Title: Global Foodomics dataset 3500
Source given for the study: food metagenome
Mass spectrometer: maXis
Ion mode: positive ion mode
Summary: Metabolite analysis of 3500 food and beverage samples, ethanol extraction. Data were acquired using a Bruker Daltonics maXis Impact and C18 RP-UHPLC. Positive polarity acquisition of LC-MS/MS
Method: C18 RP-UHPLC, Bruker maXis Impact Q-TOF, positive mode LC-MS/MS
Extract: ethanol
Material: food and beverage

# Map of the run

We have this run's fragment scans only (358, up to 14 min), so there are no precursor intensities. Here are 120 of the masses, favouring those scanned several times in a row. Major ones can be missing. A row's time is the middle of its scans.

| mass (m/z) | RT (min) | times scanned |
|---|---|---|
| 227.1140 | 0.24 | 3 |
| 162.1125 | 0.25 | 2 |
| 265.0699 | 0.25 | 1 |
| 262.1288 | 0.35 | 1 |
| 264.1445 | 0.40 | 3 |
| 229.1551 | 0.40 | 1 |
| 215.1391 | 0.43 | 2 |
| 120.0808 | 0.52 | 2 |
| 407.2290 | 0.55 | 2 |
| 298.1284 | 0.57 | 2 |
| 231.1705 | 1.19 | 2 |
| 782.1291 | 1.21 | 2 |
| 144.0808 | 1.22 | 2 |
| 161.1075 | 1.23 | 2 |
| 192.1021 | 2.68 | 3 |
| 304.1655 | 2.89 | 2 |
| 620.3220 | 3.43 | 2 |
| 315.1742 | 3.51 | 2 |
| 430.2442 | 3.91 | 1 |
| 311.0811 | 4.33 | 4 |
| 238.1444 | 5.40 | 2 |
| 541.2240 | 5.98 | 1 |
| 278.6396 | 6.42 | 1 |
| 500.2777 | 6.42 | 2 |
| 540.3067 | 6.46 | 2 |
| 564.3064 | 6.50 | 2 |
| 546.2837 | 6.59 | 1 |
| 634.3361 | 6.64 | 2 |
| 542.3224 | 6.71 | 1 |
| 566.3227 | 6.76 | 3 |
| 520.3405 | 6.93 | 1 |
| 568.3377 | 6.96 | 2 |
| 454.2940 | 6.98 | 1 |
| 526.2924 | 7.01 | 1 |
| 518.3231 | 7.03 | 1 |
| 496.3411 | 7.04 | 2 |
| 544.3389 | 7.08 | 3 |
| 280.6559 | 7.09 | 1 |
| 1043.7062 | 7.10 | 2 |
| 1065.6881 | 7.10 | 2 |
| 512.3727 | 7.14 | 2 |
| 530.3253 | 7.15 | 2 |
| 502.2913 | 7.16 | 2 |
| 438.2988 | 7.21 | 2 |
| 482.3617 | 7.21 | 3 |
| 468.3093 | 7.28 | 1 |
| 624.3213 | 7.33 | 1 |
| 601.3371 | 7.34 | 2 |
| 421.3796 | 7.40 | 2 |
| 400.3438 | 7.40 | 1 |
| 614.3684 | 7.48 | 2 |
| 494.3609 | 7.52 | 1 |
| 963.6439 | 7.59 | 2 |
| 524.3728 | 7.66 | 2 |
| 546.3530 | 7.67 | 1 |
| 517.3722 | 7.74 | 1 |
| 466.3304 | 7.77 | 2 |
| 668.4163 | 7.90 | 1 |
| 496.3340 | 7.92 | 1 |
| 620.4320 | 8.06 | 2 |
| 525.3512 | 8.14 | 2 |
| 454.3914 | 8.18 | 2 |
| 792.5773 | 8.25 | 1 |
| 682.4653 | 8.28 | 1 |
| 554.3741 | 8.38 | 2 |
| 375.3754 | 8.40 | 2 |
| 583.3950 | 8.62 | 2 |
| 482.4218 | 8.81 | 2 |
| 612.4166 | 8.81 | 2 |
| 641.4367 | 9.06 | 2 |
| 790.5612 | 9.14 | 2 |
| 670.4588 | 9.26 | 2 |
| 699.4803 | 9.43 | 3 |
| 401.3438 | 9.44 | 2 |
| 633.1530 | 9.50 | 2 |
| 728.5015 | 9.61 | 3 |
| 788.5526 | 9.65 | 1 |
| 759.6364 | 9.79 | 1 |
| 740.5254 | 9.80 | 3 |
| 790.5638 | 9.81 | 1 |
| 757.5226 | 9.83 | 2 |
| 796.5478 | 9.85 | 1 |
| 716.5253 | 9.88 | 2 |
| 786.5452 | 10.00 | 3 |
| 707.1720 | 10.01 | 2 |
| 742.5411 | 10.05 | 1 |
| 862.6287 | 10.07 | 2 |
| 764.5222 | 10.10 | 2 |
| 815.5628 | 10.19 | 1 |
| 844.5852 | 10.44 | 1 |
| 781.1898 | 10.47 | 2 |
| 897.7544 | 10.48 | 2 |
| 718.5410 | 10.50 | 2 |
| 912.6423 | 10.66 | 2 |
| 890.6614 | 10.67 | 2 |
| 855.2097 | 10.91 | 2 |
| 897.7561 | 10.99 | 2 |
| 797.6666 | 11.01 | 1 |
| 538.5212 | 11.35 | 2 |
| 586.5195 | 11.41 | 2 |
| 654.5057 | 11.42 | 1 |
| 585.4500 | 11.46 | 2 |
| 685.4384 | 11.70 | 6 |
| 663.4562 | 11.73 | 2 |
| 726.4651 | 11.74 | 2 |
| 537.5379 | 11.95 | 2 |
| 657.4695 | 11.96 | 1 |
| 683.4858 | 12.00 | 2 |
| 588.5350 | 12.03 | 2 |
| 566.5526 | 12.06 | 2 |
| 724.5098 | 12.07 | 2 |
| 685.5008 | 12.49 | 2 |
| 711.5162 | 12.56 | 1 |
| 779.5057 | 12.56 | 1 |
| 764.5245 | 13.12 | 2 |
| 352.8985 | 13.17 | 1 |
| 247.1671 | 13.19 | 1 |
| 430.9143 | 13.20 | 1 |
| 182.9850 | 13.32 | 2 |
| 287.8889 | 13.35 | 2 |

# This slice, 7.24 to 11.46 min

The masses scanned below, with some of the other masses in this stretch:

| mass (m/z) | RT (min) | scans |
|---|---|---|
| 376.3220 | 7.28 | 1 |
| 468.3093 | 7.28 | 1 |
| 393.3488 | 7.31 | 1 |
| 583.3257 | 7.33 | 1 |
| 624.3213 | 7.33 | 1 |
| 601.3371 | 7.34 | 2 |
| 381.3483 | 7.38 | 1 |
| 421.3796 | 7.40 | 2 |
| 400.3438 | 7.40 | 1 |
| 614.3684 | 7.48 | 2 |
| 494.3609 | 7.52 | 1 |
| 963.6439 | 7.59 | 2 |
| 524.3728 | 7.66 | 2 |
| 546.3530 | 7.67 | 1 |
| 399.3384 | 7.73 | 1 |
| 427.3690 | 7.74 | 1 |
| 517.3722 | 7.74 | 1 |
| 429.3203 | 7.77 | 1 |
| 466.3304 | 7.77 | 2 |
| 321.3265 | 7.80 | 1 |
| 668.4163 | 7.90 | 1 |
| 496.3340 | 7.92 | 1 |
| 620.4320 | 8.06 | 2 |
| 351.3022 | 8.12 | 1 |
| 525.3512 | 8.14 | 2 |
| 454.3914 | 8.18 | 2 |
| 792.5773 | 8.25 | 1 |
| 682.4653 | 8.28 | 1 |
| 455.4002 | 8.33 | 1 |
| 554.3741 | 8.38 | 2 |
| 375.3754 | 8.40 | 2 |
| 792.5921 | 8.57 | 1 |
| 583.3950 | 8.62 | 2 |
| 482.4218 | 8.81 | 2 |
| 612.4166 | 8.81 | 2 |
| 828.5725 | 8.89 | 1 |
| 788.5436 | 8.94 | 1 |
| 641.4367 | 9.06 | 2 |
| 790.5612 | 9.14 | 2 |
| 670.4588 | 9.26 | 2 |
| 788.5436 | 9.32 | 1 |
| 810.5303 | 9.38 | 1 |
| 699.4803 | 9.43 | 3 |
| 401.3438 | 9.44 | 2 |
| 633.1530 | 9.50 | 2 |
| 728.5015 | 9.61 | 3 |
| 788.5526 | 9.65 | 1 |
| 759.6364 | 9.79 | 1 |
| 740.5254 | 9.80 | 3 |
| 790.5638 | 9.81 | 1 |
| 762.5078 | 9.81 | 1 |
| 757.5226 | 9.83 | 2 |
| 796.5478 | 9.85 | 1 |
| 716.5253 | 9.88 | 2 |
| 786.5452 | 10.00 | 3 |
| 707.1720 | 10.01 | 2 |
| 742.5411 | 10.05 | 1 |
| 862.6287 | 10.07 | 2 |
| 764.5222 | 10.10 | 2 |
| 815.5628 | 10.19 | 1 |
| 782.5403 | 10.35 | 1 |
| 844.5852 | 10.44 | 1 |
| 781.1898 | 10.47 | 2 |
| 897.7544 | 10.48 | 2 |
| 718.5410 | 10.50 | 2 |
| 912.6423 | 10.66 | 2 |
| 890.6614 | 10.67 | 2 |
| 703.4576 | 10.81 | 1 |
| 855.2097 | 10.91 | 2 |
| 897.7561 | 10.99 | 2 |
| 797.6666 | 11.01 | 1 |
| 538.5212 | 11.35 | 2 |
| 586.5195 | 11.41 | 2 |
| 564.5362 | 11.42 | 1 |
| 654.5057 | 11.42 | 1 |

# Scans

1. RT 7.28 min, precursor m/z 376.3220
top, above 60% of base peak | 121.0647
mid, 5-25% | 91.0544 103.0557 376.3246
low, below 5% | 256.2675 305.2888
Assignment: Ion formula C24H42NO2+; adduct and structure open. Estimated probability 0.97. Likely class: Phenols.
Annotated peaks: 376.3246 = C24H42NO2+ precursor; 121.0647 = C8H9O+; 91.0544 = C7H7+

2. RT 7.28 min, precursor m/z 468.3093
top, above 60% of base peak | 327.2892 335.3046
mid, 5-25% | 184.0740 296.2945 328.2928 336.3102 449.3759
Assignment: Ion formula C22H47NO7P+; adduct and structure open. Estimated probability 0.98. Likely class: Glycerophospholipids. This scan alone may not settle the call.
Annotated peaks: 327.2892 = C20H39O3+ loss of C2H8NO4P; 296.2945 = C19H38NO+ loss of C3H9O6P

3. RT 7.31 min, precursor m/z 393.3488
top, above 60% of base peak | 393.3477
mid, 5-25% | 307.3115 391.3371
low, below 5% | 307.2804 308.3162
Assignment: Ion formula probably C24H45N2O2+. Estimated probability 0.73.
Annotated peaks: 393.3477 = C24H45N2O2+ precursor; 307.3115 = C20H39N2+ loss of C4H6O2

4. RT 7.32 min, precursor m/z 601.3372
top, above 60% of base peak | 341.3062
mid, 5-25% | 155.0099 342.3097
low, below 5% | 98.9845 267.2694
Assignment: Likely the lipid LPI 18:0 (C27H53O12P, [M+H]+). Estimated probability 0.78.
Annotated peaks: 341.3062 = C21H41O3+; 155.0099 = C3H8O5P+; 98.9845 = H4O4P+

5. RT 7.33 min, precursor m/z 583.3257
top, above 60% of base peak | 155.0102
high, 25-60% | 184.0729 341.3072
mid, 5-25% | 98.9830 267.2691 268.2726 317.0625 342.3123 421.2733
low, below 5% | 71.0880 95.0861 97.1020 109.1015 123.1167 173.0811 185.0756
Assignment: Comes out with scan 4, and together they fit one molecule, C27H53O12P, as [M+H]+ there and [M+H-H2O]+ here. From this scan alone: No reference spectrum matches. Candidate ion formulas, none certain: C32H48NaO8+ 0.17.

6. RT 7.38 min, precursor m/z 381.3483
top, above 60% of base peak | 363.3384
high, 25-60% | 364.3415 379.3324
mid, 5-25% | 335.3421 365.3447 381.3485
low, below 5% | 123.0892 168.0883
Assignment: Ion formula C23H45N2O2+; adduct and structure open. Estimated probability 0.99.
Annotated peaks: 381.3485 = C23H45N2O2+ precursor; 363.3384 = C23H43N2O+ loss of H2O; 335.3421 = C22H43N2+ loss of CH2O2

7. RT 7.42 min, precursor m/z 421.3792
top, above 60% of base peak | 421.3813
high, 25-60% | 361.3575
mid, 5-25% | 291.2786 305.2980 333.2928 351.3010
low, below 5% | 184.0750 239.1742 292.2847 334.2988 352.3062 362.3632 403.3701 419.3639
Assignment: Level 4: C26H48N2O2 | [M+H]+.
Annotated peaks: 421.3813 = C26H49N2O2+ precursor; 403.3701 = C26H47N2O+ loss of H2O; 361.3575 = C24H45N2+ loss of C2H4O2; 351.3010 = C21H39N2O2+ loss of C5H10; 333.2928 = C21H37N2O+ loss of C5H12O; 291.2786 = C19H35N2+ loss of C7H14O2; 239.1742 = C13H23N2O2+ loss of C13H26

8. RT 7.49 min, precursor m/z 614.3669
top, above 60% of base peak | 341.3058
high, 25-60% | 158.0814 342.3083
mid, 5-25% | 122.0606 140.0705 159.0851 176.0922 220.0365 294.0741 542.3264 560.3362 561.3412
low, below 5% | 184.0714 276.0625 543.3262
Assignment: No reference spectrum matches. No formula scored well. Losses from the precursor: 3 H2O to 560.3362. Low-mass fragments fit 122.0606 C7H8NO+.

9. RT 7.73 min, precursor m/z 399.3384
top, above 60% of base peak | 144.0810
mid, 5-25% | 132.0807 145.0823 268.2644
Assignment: Likely formula C26H42N2O ([M+H]+, ion C26H43N2O+). Estimated probability 0.98. Likely class: Indoles and derivatives.
Annotated peaks: 268.2644 = C17H34NO+ loss of C9H9N; 144.0810 = C10H10N+; 132.0807 = C9H10N+

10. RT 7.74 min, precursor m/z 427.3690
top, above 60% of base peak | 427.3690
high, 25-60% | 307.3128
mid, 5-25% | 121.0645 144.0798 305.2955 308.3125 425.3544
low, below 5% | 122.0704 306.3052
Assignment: Ion formula probably C28H47N2O+. Estimated probability 0.85.
Annotated peaks: 427.3690 = C28H47N2O+ precursor; 307.3128 = C20H39N2+ loss of C8H8O; 305.2955 = C20H37N2+ loss of C8H10O; 121.0645 = C8H9O+

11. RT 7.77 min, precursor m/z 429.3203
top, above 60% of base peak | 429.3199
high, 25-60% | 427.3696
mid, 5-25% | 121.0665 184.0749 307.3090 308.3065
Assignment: Ion formula probably C24H45O6+. This scan alone may not settle the call.

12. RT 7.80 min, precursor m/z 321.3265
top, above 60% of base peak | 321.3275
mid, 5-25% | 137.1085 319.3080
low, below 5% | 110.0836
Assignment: Ion formula probably C21H41N2+. Estimated probability 0.84.
Structure candidates for C21H40N2 [M+H]+, most likely first: 2-[(Z)-octadec-9-enyl]-4,5-dihydro-1H-imidazole, CCCCCCCCC=CCCCCCCCCC1=NCCN1 7%; 2-hexadecan-8-yl-4,5-dimethyl-1H-imidazole, CCCCCCCCC(CCCCCCC)c1nc(C)c(C)[nH]1 4%; not listed 89%
Annotated peaks: 321.3275 = C21H41N2+ precursor; 137.1085 = C8H13N2+ loss of C13H28

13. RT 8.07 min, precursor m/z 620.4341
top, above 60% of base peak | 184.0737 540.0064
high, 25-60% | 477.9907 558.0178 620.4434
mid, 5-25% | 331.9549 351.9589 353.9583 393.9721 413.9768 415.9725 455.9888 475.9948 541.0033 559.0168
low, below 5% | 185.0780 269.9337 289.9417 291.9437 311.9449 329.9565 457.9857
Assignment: Likely formula C32H62NO8P ([M+H]+, ion C32H63NO8P+).

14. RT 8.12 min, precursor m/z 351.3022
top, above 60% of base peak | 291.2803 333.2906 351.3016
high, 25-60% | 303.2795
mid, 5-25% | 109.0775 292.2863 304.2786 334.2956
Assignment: Ion formula probably C21H39N2O2+. Estimated probability 0.89.
Annotated peaks: 351.3016 = C21H39N2O2+ precursor; 333.2906 = C21H37N2O+ loss of H2O; 303.2795 = C20H35N2+ loss of CH4O2; 291.2803 = C19H35N2+ loss of C2H4O2

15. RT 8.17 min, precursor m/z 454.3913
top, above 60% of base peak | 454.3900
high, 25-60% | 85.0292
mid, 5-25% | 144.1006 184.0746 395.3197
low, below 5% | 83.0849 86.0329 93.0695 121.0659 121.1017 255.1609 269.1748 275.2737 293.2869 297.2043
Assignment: A weak lead: CAR 20:1, C27H52NO4, [M]+. Estimated probability 0.60.
Annotated peaks: 454.3900 = C27H52NO4+ precursor; 275.2737 = C20H35+ loss of C7H17NO4; 269.1748 = C15H25O4+ loss of C12H27N; 255.1609 = C14H23O4+ loss of C13H29N; 121.1017 = C9H13+; 121.0659 = C8H9O+; 85.0292 = C4H5O2+; 83.0849 = C6H11+

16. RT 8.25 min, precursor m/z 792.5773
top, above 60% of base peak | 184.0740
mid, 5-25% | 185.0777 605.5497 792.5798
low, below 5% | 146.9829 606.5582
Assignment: Likely formula C42H82NO10P ([M+H]+, ion C42H83NO10P+). Estimated probability 0.79. Likely class: Glycerophospholipids.
Annotated peaks: 792.5798 = C42H83NO10P+ precursor; 605.5497 = C39H73O4+ loss of C3H10NO6P

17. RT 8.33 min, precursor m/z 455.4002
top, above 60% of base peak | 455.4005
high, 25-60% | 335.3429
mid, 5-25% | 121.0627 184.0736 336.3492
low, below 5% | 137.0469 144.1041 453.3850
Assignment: Ion formula probably C30H51N2O+. Estimated probability 0.65.
Annotated peaks: 455.4005 = C30H51N2O+ precursor; 335.3429 = C22H43N2+ loss of C8H8O

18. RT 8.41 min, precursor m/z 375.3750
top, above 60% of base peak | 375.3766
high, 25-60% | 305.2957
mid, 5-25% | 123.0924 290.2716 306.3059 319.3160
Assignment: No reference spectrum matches. Candidate ion formulas, none certain: C25H47N2+ 0.46. Low-mass fragments fit 123.0924 C7H11N2+.

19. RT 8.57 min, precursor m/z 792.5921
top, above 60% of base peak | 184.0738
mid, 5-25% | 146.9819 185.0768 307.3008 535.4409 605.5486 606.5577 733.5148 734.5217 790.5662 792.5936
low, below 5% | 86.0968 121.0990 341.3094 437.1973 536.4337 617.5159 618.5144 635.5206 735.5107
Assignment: Likely formula C46H82NO7P ([M+H]+, ion C46H83NO7P+). Estimated probability 0.73. Likely class: Glycerophospholipids. This scan alone may not settle the call.
Annotated peaks: 792.5936 = C46H83NO7P+ precursor; 734.5217 = C43H75O7P+•; 733.5148 = C43H74O7P+ loss of C3H9N; 606.5577 = C35H77NO4P+ loss of C11H6O3; 605.5486 = C39H73O4+ loss of C7H10NO3P; 307.3008 = C21H39O+

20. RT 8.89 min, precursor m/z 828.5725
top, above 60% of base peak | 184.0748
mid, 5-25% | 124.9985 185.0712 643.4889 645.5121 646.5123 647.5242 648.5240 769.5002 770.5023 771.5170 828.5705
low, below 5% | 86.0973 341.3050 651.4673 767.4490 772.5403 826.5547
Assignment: Ion formula probably C43H84NNaO10P+. Another ion of the same compound would help confirm this. Estimated probability 0.60.
Annotated peaks: 828.5705 = C43H84NNaO10P+ precursor; 771.5170 = C40H77NaO10P+ loss of C3H7N; 769.5002 = C40H75NaO10P+ loss of C3H9N; 341.3050 = C21H41O3+

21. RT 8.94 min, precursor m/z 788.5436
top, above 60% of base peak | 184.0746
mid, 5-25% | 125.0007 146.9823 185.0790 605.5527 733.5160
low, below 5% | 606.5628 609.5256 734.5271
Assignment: Likely the lipid PS 36:2 (C42H78NO10P, [M+H]+). Estimated probability 0.81.
Annotated peaks: 605.5527 = C39H73O4+ loss of C3H6NO6P; 125.0007 = C2H6O4P+

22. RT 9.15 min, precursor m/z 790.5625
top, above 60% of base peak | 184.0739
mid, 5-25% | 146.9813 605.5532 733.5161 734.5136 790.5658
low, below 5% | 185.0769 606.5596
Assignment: Likely formula C42H80NO10P ([M+H]+, ion C42H81NO10P+). Estimated probability 0.86. Likely class: Glycerophospholipids. This scan alone may not settle the call.
Annotated peaks: 790.5658 = C42H81NO10P+ precursor; 605.5532 = C39H73O4+ loss of C3H8NO6P

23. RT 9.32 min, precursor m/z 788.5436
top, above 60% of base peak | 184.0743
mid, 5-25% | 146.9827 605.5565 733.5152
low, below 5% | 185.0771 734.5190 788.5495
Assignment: Likely the lipid PS 36:2 (C42H78NO10P, [M+H]+). Estimated probability 0.81.

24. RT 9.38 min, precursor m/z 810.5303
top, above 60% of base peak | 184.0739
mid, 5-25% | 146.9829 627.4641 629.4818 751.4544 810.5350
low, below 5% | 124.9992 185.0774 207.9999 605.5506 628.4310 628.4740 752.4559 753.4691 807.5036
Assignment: Appears at about the same time as scan 23, and together they fit one molecule, C42H78NO10P, as [M+H]+ there and [M+Na]+ here. The ion is then C42H78NNaO10P+.
Annotated peaks: 810.5350 = C42H78NNaO10P+ precursor; 751.4544 = C39H69NaO10P+ loss of C3H9N; 146.9829 = C2H5NaO4P+

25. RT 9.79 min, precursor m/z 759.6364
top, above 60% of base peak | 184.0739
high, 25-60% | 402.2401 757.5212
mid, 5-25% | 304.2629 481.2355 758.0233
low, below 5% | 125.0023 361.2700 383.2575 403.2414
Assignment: [M+H]+ of SM 38:1;O2, C43H87N2O6P (rule-based lipid annotation).
Annotated peaks: 402.2401 = C20H37NO5P+; 304.2629 = C20H34NO+

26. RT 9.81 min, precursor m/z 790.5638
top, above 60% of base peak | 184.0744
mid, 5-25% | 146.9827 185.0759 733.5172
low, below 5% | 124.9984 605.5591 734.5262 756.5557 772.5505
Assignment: Likely formula C42H80NO10P ([M+H]+, ion C42H81NO10P+). Estimated probability 0.90. Likely class: Glycerophospholipids.

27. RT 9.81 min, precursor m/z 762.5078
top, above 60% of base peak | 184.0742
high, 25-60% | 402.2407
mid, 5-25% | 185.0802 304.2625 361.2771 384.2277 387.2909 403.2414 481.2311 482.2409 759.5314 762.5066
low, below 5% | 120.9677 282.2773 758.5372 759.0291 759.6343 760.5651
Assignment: Ion formula probably C43H73NO8P+. This scan alone may not settle the call. Estimated probability 0.73.
Annotated peaks: 762.5066 = C43H73NO8P+ precursor; 402.2407 = C20H37NO5P+; 387.2909 = C25H39O3+; 304.2625 = C20H34NO+

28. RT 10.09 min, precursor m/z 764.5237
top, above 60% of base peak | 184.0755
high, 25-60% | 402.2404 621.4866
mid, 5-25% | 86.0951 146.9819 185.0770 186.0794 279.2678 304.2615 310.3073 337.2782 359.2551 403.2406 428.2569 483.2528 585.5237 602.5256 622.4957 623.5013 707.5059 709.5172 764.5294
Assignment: Ion formula C41H76NNaO8P+; adduct and structure open. Estimated probability 0.94. Likely class: Glycerophospholipids. Another ion of the same compound would help confirm this.
Annotated peaks: 764.5294 = C41H76NNaO8P+ precursor; 707.5059 = C41H72O7P+; 483.2528 = C25H40O7P+; 359.2551 = C21H36NaO3+; 304.2615 = C18H35NNaO+; 146.9819 = C2H5NaO4P+

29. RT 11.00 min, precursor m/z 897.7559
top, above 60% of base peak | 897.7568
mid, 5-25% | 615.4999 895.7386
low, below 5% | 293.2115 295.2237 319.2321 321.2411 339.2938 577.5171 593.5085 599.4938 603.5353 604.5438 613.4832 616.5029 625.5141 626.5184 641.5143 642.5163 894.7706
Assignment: Ion formula C55H102NaO7+; adduct and structure open. Estimated probability 0.99. Likely class: Glycerolipids.
Annotated peaks: 897.7568 = C55H102NaO7+ precursor; 641.5143 = C39H70NaO5+; 625.5141 = C39H70NaO4+; 613.4832 = C37H66NaO5+; 295.2237 = C16H32NaO3+; 293.2115 = C18H29O3+

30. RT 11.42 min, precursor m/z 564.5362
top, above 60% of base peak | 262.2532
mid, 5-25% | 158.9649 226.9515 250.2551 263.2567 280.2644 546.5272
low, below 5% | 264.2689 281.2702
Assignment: Likely formula C36H69NO3 ([M+H]+, ion C36H70NO3+). Estimated probability 0.95. Likely class: Sphingolipids.
Annotated peaks: 546.5272 = C36H68NO2+ loss of H2O; 280.2644 = C18H34NO+; 262.2532 = C18H32N+

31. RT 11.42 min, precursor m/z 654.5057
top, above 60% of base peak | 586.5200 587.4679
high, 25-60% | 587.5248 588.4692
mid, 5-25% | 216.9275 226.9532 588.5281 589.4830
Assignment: Likely inorganic or metal-containing ion. Estimated probability 0.80.

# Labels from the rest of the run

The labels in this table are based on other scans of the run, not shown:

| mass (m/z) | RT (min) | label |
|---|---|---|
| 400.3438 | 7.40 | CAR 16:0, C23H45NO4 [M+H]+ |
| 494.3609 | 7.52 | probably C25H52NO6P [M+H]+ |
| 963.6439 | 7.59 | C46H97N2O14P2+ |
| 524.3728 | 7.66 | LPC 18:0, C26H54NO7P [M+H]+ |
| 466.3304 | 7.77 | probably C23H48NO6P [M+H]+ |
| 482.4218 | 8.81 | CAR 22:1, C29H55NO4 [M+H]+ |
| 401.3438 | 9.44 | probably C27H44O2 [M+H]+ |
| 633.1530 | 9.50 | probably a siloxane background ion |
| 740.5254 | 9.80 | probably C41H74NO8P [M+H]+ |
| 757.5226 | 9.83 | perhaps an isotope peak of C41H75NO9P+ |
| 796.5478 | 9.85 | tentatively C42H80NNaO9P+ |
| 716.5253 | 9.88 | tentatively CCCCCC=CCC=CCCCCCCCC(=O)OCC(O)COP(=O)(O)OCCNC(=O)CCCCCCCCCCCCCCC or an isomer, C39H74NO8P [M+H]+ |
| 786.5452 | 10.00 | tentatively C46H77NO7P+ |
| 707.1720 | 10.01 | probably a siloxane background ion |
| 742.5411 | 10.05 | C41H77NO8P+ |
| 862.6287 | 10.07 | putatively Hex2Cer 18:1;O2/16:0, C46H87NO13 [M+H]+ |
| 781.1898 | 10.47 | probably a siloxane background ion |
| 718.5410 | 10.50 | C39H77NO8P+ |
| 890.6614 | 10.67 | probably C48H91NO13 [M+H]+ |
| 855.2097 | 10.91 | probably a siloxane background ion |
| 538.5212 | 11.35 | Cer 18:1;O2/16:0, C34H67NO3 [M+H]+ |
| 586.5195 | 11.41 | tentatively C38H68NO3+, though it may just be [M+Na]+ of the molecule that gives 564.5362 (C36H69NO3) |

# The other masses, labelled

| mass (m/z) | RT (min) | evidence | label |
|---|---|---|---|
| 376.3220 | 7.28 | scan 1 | C24H42NO2+ |
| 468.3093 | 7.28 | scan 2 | probably C22H47NO7P+ |
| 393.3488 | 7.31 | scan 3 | tentatively C24H45N2O2+ |
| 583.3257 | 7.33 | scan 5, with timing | probably [M+H-H2O]+ of the molecule that gives 601.3371 (likely LPI 18:0) |
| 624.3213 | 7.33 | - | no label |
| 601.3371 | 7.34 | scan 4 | likely LPI 18:0, C27H53O12P [M+H]+ |
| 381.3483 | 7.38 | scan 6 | C23H45N2O2+ |
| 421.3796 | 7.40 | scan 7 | probably C26H48N2O2 [M+H]+ |
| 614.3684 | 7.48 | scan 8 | no label |
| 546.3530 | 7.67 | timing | probably [M+Na]+ of the molecule that gives 524.3728 (LPC 18:0) |
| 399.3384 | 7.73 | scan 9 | probably C26H42N2O [M+H]+ |
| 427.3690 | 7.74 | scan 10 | tentatively C28H47N2O+ |
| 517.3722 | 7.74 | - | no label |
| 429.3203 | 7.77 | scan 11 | tentatively C24H45O6+ |
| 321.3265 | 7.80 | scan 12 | tentatively C21H41N2+ |
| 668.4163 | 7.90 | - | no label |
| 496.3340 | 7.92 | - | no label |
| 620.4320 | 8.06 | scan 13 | probably C32H62NO8P [M+H]+ |
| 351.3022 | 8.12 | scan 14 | tentatively C21H39N2O2+ |
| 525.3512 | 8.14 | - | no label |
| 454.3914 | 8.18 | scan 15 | tentatively CAR 20:1, C27H52NO4 [M]+ |
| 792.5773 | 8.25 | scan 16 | probably C42H82NO10P [M+H]+ |
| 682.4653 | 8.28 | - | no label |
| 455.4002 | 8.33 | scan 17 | tentatively C30H51N2O+ |
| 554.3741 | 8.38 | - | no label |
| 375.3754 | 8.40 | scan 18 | no label |
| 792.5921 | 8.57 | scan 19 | probably C46H82NO7P [M+H]+ |
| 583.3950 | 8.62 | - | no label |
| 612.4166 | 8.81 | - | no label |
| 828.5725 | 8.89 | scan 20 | tentatively C43H84NNaO10P+ |
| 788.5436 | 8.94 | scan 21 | likely PS 36:2, C42H78NO10P [M+H]+ |
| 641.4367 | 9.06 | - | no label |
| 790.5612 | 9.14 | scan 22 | probably C42H80NO10P [M+H]+ |
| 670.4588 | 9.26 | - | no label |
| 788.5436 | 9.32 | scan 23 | likely PS 36:2, C42H78NO10P [M+H]+ |
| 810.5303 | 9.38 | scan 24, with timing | probably [M+Na]+ of the molecule that gives 788.5436 (likely PS 36:2) |
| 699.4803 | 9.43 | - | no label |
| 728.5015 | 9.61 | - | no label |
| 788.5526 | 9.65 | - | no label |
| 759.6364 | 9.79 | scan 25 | SM 38:1;O2, C43H87N2O6P [M+H]+ |
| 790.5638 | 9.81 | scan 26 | probably C42H80NO10P [M+H]+ |
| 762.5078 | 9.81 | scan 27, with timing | tentatively C43H73NO8P+, though it may just be [M+Na]+ of the molecule that gives 740.5254 (C41H74NO8P) |
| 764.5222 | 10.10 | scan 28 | probably C41H76NNaO8P+ |
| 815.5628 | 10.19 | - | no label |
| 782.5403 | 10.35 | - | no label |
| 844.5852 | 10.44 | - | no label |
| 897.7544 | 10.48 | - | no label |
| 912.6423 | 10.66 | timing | probably [M+Na]+ of the molecule that gives 890.6614 (C48H91NO13) |
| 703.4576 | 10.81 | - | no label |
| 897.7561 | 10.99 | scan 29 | C55H102NaO7+ |
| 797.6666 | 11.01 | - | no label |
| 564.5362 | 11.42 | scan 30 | probably C36H69NO3 [M+H]+ |
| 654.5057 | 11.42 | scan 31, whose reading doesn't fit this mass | no label |

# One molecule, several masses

- At 7.34 min, 2 masses probably come from one molecule, likely LPI 18:0 (C27H53O12P): 601.3371 [M+H]+ and 583.3257 [M+H-H2O]+.
- At 7.66 min, 2 masses probably come from one molecule, LPC 18:0 (C26H54NO7P): 524.3728 [M+H]+ and 546.3530 [M+Na]+.
- At 9.32 min, 2 masses probably come from one molecule, likely PS 36:2 (C42H78NO10P): 788.5436 [M+H]+ and 810.5303 [M+Na]+.
- At 10.67 min, 2 masses probably come from one molecule, C48H91NO13: 890.6614 [M+H]+ and 912.6423 [M+Na]+.